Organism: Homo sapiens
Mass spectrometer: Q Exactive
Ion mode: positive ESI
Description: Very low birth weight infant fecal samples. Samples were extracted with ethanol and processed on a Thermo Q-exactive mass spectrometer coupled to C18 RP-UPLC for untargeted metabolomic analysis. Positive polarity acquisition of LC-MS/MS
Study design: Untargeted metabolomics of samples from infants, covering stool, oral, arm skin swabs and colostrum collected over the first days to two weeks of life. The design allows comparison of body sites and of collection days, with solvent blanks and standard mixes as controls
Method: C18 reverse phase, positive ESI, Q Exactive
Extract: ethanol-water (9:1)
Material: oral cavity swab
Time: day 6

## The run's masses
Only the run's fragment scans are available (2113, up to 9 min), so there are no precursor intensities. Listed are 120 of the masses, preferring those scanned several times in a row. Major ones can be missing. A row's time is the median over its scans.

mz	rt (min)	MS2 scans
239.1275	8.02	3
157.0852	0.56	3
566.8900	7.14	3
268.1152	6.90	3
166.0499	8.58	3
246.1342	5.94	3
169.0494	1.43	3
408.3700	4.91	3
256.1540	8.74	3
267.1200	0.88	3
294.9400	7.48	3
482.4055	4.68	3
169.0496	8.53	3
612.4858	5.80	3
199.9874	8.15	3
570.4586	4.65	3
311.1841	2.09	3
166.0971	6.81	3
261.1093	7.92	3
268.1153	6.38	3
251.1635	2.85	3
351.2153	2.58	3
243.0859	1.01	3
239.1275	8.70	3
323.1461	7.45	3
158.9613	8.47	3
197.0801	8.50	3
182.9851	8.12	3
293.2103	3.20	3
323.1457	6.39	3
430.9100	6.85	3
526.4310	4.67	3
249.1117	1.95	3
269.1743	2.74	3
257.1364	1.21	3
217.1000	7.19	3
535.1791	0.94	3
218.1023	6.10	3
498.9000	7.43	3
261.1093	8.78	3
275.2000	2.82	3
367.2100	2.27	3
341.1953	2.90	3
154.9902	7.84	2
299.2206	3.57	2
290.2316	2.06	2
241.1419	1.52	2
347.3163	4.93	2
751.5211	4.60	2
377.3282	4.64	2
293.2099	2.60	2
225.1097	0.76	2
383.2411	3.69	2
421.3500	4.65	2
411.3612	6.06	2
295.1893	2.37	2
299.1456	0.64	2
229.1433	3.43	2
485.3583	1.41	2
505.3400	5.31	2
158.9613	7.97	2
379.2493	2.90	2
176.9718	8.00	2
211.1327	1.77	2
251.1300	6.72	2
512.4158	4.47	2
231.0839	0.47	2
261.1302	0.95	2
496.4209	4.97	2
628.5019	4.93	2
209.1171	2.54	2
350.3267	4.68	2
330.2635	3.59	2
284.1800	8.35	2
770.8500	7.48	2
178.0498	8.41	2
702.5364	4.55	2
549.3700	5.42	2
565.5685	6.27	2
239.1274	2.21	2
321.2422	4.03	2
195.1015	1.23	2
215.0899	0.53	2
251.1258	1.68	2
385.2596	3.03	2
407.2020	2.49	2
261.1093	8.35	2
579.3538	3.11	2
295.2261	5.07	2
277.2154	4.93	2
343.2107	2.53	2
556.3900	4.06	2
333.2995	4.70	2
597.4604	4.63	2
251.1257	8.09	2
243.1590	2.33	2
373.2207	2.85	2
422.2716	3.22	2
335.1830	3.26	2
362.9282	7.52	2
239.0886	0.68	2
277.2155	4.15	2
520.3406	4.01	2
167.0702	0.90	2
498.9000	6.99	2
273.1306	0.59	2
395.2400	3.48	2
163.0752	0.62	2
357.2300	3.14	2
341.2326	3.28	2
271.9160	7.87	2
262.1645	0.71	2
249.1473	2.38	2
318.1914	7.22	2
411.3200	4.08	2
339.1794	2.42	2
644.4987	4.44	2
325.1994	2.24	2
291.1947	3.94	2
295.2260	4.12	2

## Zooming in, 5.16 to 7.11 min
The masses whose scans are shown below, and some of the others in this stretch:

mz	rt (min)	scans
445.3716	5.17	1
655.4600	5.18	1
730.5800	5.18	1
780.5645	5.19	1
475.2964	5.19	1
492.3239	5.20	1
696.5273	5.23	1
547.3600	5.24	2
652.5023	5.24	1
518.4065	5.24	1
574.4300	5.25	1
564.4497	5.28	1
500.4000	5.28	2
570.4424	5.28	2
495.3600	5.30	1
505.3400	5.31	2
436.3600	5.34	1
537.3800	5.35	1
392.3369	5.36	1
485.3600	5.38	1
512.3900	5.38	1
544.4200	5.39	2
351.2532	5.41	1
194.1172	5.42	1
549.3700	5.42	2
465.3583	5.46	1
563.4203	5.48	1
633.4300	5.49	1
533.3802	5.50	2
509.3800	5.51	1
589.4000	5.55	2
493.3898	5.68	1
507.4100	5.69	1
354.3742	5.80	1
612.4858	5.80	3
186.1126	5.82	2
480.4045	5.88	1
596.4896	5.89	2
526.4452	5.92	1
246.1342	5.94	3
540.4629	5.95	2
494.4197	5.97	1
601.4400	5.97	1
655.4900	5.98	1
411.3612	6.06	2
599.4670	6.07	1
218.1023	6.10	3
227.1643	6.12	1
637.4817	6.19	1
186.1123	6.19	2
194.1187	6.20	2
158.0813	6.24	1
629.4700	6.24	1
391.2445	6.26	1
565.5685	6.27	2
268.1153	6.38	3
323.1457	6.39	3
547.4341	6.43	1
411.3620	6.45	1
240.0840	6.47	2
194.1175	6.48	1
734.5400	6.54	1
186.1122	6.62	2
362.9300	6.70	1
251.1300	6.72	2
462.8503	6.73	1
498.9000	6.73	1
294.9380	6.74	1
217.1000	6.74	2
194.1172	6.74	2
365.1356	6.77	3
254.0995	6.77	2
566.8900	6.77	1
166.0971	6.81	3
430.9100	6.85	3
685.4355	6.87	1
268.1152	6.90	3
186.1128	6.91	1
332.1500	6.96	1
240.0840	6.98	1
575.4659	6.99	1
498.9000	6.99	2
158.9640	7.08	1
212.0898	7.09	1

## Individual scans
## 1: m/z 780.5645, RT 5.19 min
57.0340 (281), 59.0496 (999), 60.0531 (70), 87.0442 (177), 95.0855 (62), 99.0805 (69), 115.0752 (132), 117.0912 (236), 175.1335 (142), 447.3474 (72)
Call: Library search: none. Formula: undetermined. Small ions: 95.0855 C7H11+, 87.0442 C4H7O2+, 59.0496 C3H7O+, 57.0340 C3H5O+.

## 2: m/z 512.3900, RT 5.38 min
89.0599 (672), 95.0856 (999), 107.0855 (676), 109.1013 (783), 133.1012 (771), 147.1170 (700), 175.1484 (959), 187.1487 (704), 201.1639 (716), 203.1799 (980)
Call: Composition C27H55NNaO6+; not identified further. Another ion of the same compound would help confirm this.
Assigned peaks: m/z 95.0856 C7H11+; m/z 107.0855 C8H11+; m/z 109.1013 C8H13+; m/z 147.1170 C11H15+; m/z 175.1484 C13H19+; m/z 187.1487 C14H19+; m/z 201.1639 C15H21+; m/z 203.1799 C15H23+

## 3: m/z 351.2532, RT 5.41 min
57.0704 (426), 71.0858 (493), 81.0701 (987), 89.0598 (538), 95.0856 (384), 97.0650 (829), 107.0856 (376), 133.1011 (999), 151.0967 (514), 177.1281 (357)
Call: Ion C21H35O4+, likely [M+H]+ of C21H34O4; structure open.
Assigned peaks: m/z 57.0704 C4H9+; m/z 71.0858 C5H11+; m/z 81.0701 C6H9+; m/z 95.0856 C7H11+; m/z 97.0650 C6H9O+; m/z 107.0856 C8H11+; m/z 151.0967 C6H15O4+; m/z 177.1281 C12H17O+ (loss of C9H18O3)

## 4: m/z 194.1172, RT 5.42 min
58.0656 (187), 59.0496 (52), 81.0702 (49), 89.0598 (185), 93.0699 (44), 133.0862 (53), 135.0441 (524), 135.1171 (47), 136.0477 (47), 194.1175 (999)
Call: Composition C11H16NO2+; not identified further.
Assigned peaks: m/z 58.0656 C3H8N+ (loss of C8H8O2); m/z 59.0496 C3H7O+ (loss of C8H9NO); m/z 81.0702 C6H9+ (loss of C5H7NO2); m/z 93.0699 C7H9+ (loss of C4H7NO2); m/z 135.0441 C8H7O2+ (loss of C3H9N); m/z 135.1171 C10H15+ (loss of CHNO2); m/z 194.1175 C11H16NO2+ precursor
Ranked candidates for C11H16NO2 [M]+: (4-carboxyphenyl)methyl-trimethylazanium, C[N+](C)(C)Cc1ccc(C(=O)O)cc1: 0.15; not listed: 0.85

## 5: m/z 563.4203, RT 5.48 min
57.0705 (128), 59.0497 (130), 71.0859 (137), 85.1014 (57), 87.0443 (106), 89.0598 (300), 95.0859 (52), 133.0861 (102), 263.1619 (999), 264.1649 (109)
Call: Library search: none. Formula: undetermined. Small ions: 95.0859 C7H11+, 89.0598 C4H9O2+, 87.0443 C4H7O2+, 85.1014 C6H13+, 71.0859 C5H11+, 59.0497 C3H7O+, 57.0705 C4H9+. Often a marker: 89.0598 (polyethylene glycol unit); isomers are possible.

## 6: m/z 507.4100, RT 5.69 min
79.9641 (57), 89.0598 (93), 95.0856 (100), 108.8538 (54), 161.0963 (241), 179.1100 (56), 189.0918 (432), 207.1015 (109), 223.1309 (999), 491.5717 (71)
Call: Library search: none. Formula: undetermined. Small ions: 95.0856 C7H11+, 89.0598 C4H9O2+.

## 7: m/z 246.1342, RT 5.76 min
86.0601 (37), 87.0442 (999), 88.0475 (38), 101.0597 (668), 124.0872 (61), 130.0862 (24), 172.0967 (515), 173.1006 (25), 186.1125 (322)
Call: Ion C11H20NO5+, likely [M+H]+ of C11H19NO5; structure open. Class: Carboxylic acids and derivatives.
Assigned peaks: m/z 87.0442 C4H7O2+ (loss of C7H13NO3); m/z 101.0597 C5H9O2+ (loss of C6H11NO3); m/z 172.0967 C8H14NO3+ (loss of C3H6O2); m/z 186.1125 C9H16NO3+ (loss of C2H4O2)
Ranked candidates for C11H19NO5 [M+H]+: CCC(=O)OCCN(CCOC(C)=O)C(C)=O (in silico): 0.14; CCC(=O)N(CCOC(C)=O)CCOC(C)=O (in silico): 0.05; not listed: 0.81

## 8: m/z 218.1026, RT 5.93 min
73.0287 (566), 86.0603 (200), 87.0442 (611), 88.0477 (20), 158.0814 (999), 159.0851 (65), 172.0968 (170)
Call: Ion C9H16NO5+, likely [M+H]+ of C9H15NO5; structure open.
Assigned peaks: m/z 73.0287 C3H5O2+ (loss of C6H11NO3); m/z 86.0603 C4H8NO+ (loss of C5H8O4); m/z 87.0442 C4H7O2+ (loss of C5H9NO3); m/z 158.0814 C7H12NO3+ (loss of C2H4O2); m/z 172.0968 C8H14NO3+ (loss of CH2O2)
Ranked candidates for C9H15NO5 [M+H]+: 2-[2-acetyloxyethyl(formyl)amino]ethyl acetate, CC(=O)OCCN(C=O)CCOC(C)=O: 0.11; not listed: 0.89

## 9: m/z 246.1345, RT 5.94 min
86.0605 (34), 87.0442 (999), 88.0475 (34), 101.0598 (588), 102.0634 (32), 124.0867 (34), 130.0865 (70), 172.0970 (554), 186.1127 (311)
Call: Ion C11H20NO5+, likely [M+H]+ of C11H19NO5; structure open. Class: Carboxylic acids and derivatives.
Assigned peaks: m/z 87.0442 C4H7O2+ (loss of C7H13NO3); m/z 101.0598 C5H9O2+ (loss of C6H11NO3); m/z 130.0865 C6H12NO2+ (loss of C5H8O3); m/z 172.0970 C8H14NO3+ (loss of C3H6O2); m/z 186.1127 C9H16NO3+ (loss of C2H4O2)
Ranked candidates for C11H19NO5 [M+H]+: CCC(=O)OCCN(CCOC(C)=O)C(C)=O (in silico): 0.14; CCC(=O)N(CCOC(C)=O)CCOC(C)=O (in silico): 0.05; not listed: 0.81

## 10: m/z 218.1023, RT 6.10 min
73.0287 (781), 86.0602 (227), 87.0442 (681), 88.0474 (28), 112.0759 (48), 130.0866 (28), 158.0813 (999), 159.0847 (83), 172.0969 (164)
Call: Ion C9H16NO5+, likely [M+H]+ of C9H15NO5; structure open.
Assigned peaks: m/z 73.0287 C3H5O2+ (loss of C6H11NO3); m/z 86.0602 C4H8NO+ (loss of C5H8O4); m/z 87.0442 C4H7O2+ (loss of C5H9NO3); m/z 112.0759 C6H10NO+ (loss of C3H6O4); m/z 158.0813 C7H12NO3+ (loss of C2H4O2); m/z 172.0969 C8H14NO3+ (loss of CH2O2)
Ranked candidates for C9H15NO5 [M+H]+: 2-[2-acetyloxyethyl(formyl)amino]ethyl acetate, CC(=O)OCCN(C=O)CCOC(C)=O: 0.11; not listed: 0.89

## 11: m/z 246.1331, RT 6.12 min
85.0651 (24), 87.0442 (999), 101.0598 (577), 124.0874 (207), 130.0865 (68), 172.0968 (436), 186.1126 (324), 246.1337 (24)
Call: Ion C11H20NO5+, likely [M+H]+ of C11H19NO5; structure open. Class: Carboxylic acids and derivatives.
Assigned peaks: m/z 87.0442 C4H7O2+ (loss of C7H13NO3); m/z 101.0598 C5H9O2+ (loss of C6H11NO3); m/z 130.0865 C6H12NO2+ (loss of C5H8O3); m/z 172.0968 C8H14NO3+ (loss of C3H6O2); m/z 186.1126 C9H16NO3+ (loss of C2H4O2); m/z 246.1337 C11H20NO5+ precursor
Ranked candidates for C11H19NO5 [M+H]+: CCC(=O)OCCN(CCOC(C)=O)C(C)=O (in silico): 0.14; CCC(=O)N(CCOC(C)=O)CCOC(C)=O (in silico): 0.05; not listed: 0.81

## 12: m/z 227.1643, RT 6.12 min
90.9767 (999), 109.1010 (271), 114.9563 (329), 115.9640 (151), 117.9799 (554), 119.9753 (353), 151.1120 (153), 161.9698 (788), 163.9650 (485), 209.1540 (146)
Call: Ion formula probably C13H23O3+. This spectrum alone may not be enough to confirm it. Much of the strong signal is not assigned to this ion.

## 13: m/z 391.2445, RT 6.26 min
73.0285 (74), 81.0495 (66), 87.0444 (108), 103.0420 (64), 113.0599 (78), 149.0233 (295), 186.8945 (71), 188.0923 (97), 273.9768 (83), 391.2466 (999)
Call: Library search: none. Formula: undetermined. Small ions: 87.0444 C4H7O2+, 73.0285 C3H5O2+.

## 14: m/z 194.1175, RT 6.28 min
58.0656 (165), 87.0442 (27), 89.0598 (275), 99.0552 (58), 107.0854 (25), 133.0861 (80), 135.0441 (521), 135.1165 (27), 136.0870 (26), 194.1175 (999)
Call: Composition C11H16NO2+; not identified further.
Assigned peaks: m/z 58.0656 C3H8N+ (loss of C8H8O2); m/z 87.0442 C4H7O2+ (loss of C7H9N); m/z 107.0854 C8H11+ (loss of C3H5NO2); m/z 135.0441 C8H7O2+ (loss of C3H9N); m/z 135.1165 C10H15+ (loss of CHNO2); m/z 194.1175 C11H16NO2+ precursor
Ranked candidates for C11H16NO2 [M]+: (4-carboxyphenyl)methyl-trimethylazanium, C[N+](C)(C)Cc1ccc(C(=O)O)cc1: 0.15; not listed: 0.85

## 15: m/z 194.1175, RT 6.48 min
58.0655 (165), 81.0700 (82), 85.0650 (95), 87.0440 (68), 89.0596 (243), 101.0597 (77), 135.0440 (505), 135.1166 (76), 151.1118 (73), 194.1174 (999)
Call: Composition C11H16NO2+; not identified further.
Assigned peaks: m/z 58.0655 C3H8N+ (loss of C8H8O2); m/z 81.0700 C6H9+ (loss of C5H7NO2); m/z 85.0650 C5H9O+ (loss of C6H7NO); m/z 87.0440 C4H7O2+ (loss of C7H9N); m/z 101.0597 C5H9O2+ (loss of C6H7N); m/z 135.0440 C8H7O2+ (loss of C3H9N); m/z 135.1166 C10H15+ (loss of CHNO2); m/z 151.1118 C10H15O+ (loss of HNCO); m/z 194.1174 C11H16NO2+ precursor
Ranked candidates for C11H16NO2 [M]+: (4-carboxyphenyl)methyl-trimethylazanium, C[N+](C)(C)Cc1ccc(C(=O)O)cc1: 0.15; not listed: 0.85

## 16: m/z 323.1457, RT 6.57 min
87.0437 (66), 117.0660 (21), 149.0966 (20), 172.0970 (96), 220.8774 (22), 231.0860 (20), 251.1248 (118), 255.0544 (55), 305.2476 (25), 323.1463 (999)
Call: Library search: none. Formula candidates: C12H23N2O8+ 0.13. Small ions: 87.0437 C4H7O2+.

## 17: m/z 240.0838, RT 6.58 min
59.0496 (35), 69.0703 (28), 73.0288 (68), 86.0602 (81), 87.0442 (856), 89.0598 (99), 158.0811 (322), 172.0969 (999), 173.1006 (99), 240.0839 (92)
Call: Ion C9H15NNaO5+, likely [M+Na]+ of C9H15NO5; structure open. Another ion of the same compound would help confirm this.
Assigned peaks: m/z 73.0288 C3H5O2+ (loss of C6H10NNaO3); m/z 86.0602 C4H8NO+ (loss of C5H7NaO4); m/z 87.0442 C4H7O2+ (loss of C5H8NNaO3); m/z 89.0598 C4H9O2+ (loss of C5H6NNaO3); m/z 158.0811 C7H12NO3+ (loss of C2H3NaO2); m/z 172.0969 C8H14NO3+ (loss of CHNaO2); m/z 240.0839 C9H15NNaO5+ precursor

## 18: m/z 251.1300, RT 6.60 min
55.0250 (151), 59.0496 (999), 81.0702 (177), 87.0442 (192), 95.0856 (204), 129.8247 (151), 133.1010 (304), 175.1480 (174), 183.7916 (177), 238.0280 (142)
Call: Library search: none. Formula: undetermined. Small ions: 95.0856 C7H11+, 87.0442 C4H7O2+, 81.0702 C6H9+, 59.0496 C3H7O+.

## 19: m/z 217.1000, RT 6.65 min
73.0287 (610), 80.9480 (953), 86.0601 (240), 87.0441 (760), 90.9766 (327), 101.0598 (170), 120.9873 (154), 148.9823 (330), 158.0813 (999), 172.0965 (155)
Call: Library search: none. Formula: undetermined. Small ions: 87.0441 C4H7O2+, 86.0601 C4H8NO+, 73.0287 C3H5O2+.

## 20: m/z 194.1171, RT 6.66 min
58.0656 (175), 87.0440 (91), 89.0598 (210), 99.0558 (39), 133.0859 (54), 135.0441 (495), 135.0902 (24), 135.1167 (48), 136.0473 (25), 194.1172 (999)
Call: Composition C11H16NO2+; not identified further.
Assigned peaks: m/z 58.0656 C3H8N+ (loss of C8H8O2); m/z 87.0440 C4H7O2+ (loss of C7H9N); m/z 135.0441 C8H7O2+ (loss of C3H9N); m/z 135.1167 C10H15+ (loss of CHNO2); m/z 194.1172 C11H16NO2+ precursor
Ranked candidates for C11H16NO2 [M]+: (4-carboxyphenyl)methyl-trimethylazanium, C[N+](C)(C)Cc1ccc(C(=O)O)cc1: 0.15; not listed: 0.85

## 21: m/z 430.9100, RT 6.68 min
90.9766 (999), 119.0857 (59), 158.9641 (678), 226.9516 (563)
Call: Reads as salt cluster ion.

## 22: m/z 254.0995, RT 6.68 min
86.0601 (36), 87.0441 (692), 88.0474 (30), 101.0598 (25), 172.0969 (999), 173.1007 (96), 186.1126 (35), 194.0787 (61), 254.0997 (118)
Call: [M+Na]+ of C10H17NO5; best candidate, uncertain: 2-[acetyl(2-acetyloxyethyl)amino]ethyl acetate, CC(=O)OCCN(CCOC(C)=O)C(C)=O. Class: Carboxylic acids and derivatives.
Assigned peaks: m/z 87.0441 C4H7O2+ (loss of C6H10NNaO3); m/z 172.0969 C8H14NO3+ (loss of C2H3NaO2); m/z 194.0787 C8H13NNaO3+ (loss of C2H4O2); m/z 254.0997 C10H17NNaO5+ precursor
Ranked candidates for C10H17NO5 [M+Na]+: 2-[acetyl(2-acetyloxyethyl)amino]ethyl acetate, CC(=O)OCCN(CCOC(C)=O)C(C)=O: 0.65; not listed: 0.35

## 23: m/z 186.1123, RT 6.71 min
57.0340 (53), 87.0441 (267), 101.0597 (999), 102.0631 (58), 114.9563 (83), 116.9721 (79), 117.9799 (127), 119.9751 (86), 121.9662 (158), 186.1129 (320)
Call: Ion formula probably C9H16NO3+.
Assigned peaks: m/z 57.0340 C3H5O+ (loss of C6H11NO2); m/z 87.0441 C4H7O2+ (loss of C5H9NO); m/z 101.0597 C5H9O2+ (loss of C4H7NO); m/z 186.1129 C9H16NO3+ precursor

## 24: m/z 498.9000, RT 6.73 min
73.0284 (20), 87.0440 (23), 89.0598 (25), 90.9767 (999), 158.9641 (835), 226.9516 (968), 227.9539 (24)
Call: Reads as salt cluster ion.

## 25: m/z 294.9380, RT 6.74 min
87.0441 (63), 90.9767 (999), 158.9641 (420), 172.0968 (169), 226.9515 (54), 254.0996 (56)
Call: Reads as salt cluster ion.

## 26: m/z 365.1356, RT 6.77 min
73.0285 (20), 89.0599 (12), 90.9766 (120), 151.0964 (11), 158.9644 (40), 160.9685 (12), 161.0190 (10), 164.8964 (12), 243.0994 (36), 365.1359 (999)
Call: Composition C20H22NaO5+; not identified further. Another ion of the same compound would help confirm this.

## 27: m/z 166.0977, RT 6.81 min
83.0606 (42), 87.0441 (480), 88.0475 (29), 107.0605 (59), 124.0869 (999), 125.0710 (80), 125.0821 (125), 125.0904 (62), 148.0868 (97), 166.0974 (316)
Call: Ion C8H12N3O+, likely [M+H]+ of C8H11N3O; structure open.
Assigned peaks: m/z 83.0606 C4H7N2+ (loss of C4H5NO); m/z 107.0605 C6H7N2+ (loss of C2H5NO); m/z 124.0869 C6H10N3+ (loss of C2H2O); m/z 125.0710 C6H9N2O+ (loss of C2H3N); m/z 148.0868 C8H10N3+ (loss of H2O); m/z 166.0974 C8H12N3O+ precursor
Ranked candidates for C8H11N3O [M+H]+: N-(2,5-dimethylpyrimidin-4-yl)acetamide, CC(=O)Nc1nc(C)ncc1C (in silico): 0.07; N-(4,6-dimethylpyrimidin-2-yl)acetamide, CC(=O)Nc1nc(C)cc(C)n1: 0.05; not listed: 0.88

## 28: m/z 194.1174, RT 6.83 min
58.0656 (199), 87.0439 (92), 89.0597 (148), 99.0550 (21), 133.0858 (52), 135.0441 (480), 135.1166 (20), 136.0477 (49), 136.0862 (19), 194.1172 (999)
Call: Composition C11H16NO2+; not identified further.
Assigned peaks: m/z 58.0656 C3H8N+ (loss of C8H8O2); m/z 87.0439 C4H7O2+ (loss of C7H9N); m/z 135.0441 C8H7O2+ (loss of C3H9N); m/z 135.1166 C10H15+ (loss of CHNO2); m/z 194.1172 C11H16NO2+ precursor
Ranked candidates for C11H16NO2 [M]+: (4-carboxyphenyl)methyl-trimethylazanium, C[N+](C)(C)Cc1ccc(C(=O)O)cc1: 0.15; not listed: 0.85

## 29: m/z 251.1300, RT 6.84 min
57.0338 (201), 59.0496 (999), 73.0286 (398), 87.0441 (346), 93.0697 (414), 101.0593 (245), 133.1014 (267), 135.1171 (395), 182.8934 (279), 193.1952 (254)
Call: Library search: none. Formula candidates: C11H23O4S+ 0.66. If right, neutral C11H22O4S, [M+H]+. Assuming C11H23O4S+: peaks explained: 135.1171 C10H15+, 101.0593 C5H9O2+, 93.0697 C7H9+, 87.0441 C4H7O2+, 73.0286 C3H5O2+, 59.0496 C3H7O+, 57.0338 C3H5O+.

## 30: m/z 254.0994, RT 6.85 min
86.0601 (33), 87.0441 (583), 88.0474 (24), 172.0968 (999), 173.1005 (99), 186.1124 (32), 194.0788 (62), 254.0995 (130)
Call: [M+Na]+ of C10H17NO5; best candidate, uncertain: 2-[acetyl(2-acetyloxyethyl)amino]ethyl acetate, CC(=O)OCCN(CCOC(C)=O)C(C)=O. Class: Carboxylic acids and derivatives.
Assigned peaks: m/z 87.0441 C4H7O2+ (loss of C6H10NNaO3); m/z 172.0968 C8H14NO3+ (loss of C2H3NaO2); m/z 194.0788 C8H13NNaO3+ (loss of C2H4O2); m/z 254.0995 C10H17NNaO5+ precursor
Ranked candidates for C10H17NO5 [M+Na]+: 2-[acetyl(2-acetyloxyethyl)amino]ethyl acetate, CC(=O)OCCN(CCOC(C)=O)C(C)=O: 0.65; not listed: 0.35

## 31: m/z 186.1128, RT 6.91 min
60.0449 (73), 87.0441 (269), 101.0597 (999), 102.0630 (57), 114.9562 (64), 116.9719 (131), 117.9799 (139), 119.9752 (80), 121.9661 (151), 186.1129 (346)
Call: Ion formula probably C9H16NO3+.
Assigned peaks: m/z 60.0449 C2H6NO+ (loss of C7H10O2); m/z 87.0441 C4H7O2+ (loss of C5H9NO); m/z 101.0597 C5H9O2+ (loss of C4H7NO); m/z 186.1129 C9H16NO3+ precursor

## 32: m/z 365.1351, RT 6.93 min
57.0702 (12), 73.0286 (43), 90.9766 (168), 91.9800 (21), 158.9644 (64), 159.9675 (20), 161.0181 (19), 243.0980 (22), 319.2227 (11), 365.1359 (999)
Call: Ion formula probably C20H22NaO5+. Another ion of the same compound would help confirm this.

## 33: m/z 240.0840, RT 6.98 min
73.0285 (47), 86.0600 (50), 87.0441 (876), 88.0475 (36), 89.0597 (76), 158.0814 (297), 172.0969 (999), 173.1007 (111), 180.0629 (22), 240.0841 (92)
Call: Ion C9H15NNaO5+, likely [M+Na]+ of C9H15NO5; structure open. Another ion of the same compound would help confirm this.
Assigned peaks: m/z 73.0285 C3H5O2+ (loss of C6H10NNaO3); m/z 86.0600 C4H8NO+ (loss of C5H7NaO4); m/z 87.0441 C4H7O2+ (loss of C5H8NNaO3); m/z 89.0597 C4H9O2+ (loss of C5H6NNaO3); m/z 158.0814 C7H12NO3+ (loss of C2H3NaO2); m/z 172.0969 C8H14NO3+ (loss of CHNaO2); m/z 240.0841 C9H15NNaO5+ precursor

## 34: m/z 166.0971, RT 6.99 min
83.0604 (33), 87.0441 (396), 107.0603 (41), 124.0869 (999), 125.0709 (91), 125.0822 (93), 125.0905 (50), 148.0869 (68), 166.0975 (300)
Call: Ion C8H12N3O+, likely [M+H]+ of C8H11N3O; structure open.
Assigned peaks: m/z 107.0603 C6H7N2+ (loss of C2H5NO); m/z 124.0869 C6H10N3+ (loss of C2H2O); m/z 125.0709 C6H9N2O+ (loss of C2H3N); m/z 148.0869 C8H10N3+ (loss of H2O); m/z 166.0975 C8H12N3O+ precursor
Ranked candidates for C8H11N3O [M+H]+: N-(2,5-dimethylpyrimidin-4-yl)acetamide, CC(=O)Nc1nc(C)ncc1C (in silico): 0.07; N-(4,6-dimethylpyrimidin-2-yl)acetamide, CC(=O)Nc1nc(C)cc(C)n1: 0.05; not listed: 0.88

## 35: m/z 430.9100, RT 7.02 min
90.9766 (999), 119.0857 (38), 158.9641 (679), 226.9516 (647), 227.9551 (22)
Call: Reads as salt cluster ion.

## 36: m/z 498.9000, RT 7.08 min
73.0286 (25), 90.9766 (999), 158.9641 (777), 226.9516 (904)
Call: Reads as salt cluster ion.

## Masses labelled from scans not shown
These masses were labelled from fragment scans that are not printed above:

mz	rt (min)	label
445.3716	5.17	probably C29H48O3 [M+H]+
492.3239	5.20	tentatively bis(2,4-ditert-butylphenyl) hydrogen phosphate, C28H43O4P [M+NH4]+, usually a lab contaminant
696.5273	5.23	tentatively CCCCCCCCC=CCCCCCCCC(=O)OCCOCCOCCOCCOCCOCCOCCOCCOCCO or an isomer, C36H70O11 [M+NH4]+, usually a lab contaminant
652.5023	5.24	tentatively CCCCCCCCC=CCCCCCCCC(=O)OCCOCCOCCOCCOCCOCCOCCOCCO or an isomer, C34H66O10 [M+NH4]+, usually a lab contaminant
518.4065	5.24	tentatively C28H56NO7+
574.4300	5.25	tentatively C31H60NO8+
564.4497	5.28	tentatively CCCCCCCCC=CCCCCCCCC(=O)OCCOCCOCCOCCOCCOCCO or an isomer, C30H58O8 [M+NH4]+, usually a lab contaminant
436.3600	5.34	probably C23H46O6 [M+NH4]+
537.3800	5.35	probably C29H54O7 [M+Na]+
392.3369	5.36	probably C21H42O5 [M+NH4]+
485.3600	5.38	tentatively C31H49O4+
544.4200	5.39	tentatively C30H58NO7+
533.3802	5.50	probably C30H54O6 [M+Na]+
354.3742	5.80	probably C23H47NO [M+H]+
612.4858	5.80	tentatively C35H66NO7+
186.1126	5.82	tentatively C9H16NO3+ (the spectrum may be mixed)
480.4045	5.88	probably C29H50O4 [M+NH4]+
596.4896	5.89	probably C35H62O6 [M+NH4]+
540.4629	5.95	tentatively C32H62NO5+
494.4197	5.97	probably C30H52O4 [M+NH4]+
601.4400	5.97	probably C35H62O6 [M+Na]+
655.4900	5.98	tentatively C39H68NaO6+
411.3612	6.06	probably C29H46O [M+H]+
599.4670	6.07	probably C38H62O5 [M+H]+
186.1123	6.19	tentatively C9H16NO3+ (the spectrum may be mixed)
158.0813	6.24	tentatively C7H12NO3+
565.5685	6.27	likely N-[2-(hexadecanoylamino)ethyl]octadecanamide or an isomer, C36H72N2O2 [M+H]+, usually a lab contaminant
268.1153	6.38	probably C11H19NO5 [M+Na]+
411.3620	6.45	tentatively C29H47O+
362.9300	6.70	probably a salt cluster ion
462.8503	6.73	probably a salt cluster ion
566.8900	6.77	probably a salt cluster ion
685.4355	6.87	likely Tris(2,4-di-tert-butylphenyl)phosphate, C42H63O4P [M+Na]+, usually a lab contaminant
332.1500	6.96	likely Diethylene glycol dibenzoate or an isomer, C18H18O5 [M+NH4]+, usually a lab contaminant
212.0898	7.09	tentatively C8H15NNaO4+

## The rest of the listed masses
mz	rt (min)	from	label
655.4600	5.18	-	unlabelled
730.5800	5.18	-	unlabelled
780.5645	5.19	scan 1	unlabelled
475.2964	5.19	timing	probably [M+H]+ of the molecule that gives 492.3239 (C28H43O4P), usually a lab contaminant
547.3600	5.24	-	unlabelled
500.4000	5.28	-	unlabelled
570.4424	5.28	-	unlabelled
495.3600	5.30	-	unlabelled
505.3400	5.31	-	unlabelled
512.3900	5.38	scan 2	probably C27H55NNaO6+
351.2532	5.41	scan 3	probably C21H34O4 [M+H]+
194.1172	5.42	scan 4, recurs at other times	C11H16NO2+ (perhaps background, or a peak's tail)
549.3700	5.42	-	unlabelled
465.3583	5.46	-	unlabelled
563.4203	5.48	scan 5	unlabelled
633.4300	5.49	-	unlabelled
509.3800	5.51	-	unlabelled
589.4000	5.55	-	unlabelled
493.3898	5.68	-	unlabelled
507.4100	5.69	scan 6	unlabelled
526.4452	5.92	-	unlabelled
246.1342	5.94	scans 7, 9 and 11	probably C11H19NO5 [M+H]+
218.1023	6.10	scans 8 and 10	probably C9H15NO5 [M+H]+
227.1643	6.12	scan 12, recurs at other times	tentatively C13H23O3+ (the spectrum may be mixed) (perhaps background, or a peak's tail)
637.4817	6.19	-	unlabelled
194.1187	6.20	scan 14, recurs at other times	C11H16NO2+ (perhaps background, or a peak's tail)
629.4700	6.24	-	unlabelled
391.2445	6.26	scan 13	unlabelled
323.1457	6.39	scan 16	unlabelled
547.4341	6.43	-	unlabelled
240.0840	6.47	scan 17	probably C9H15NO5 [M+Na]+
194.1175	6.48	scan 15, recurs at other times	C11H16NO2+ (perhaps background, or a peak's tail)
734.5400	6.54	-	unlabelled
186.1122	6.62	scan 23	tentatively C9H16NO3+
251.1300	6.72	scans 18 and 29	unlabelled
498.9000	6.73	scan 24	probably a salt cluster ion
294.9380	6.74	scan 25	probably a salt cluster ion
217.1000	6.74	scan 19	unlabelled
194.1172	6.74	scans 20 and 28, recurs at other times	C11H16NO2+ (perhaps background, or a peak's tail)
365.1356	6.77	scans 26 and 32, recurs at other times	probably C20H22NaO5+ (perhaps background, or a peak's tail)
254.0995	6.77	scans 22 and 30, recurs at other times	tentatively 2-[acetyl(2-acetyloxyethyl)amino]ethyl acetate, C10H17NO5 [M+Na]+, usually a lab contaminant (perhaps background, or a peak's tail)
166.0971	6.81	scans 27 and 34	probably C8H11N3O [M+H]+
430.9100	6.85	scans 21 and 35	probably a salt cluster ion
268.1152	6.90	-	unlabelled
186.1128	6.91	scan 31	tentatively C9H16NO3+
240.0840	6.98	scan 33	probably C9H15NO5 [M+Na]+
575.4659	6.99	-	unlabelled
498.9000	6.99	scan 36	probably a salt cluster ion
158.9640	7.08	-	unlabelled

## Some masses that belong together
- At 5.20 min, 2 masses probably come from one molecule, tentatively bis(2,4-ditert-butylphenyl) hydrogen phosphate (C28H43O4P), usually a lab contaminant: 492.3239 [M+NH4]+ and 475.2964 [M+H]+.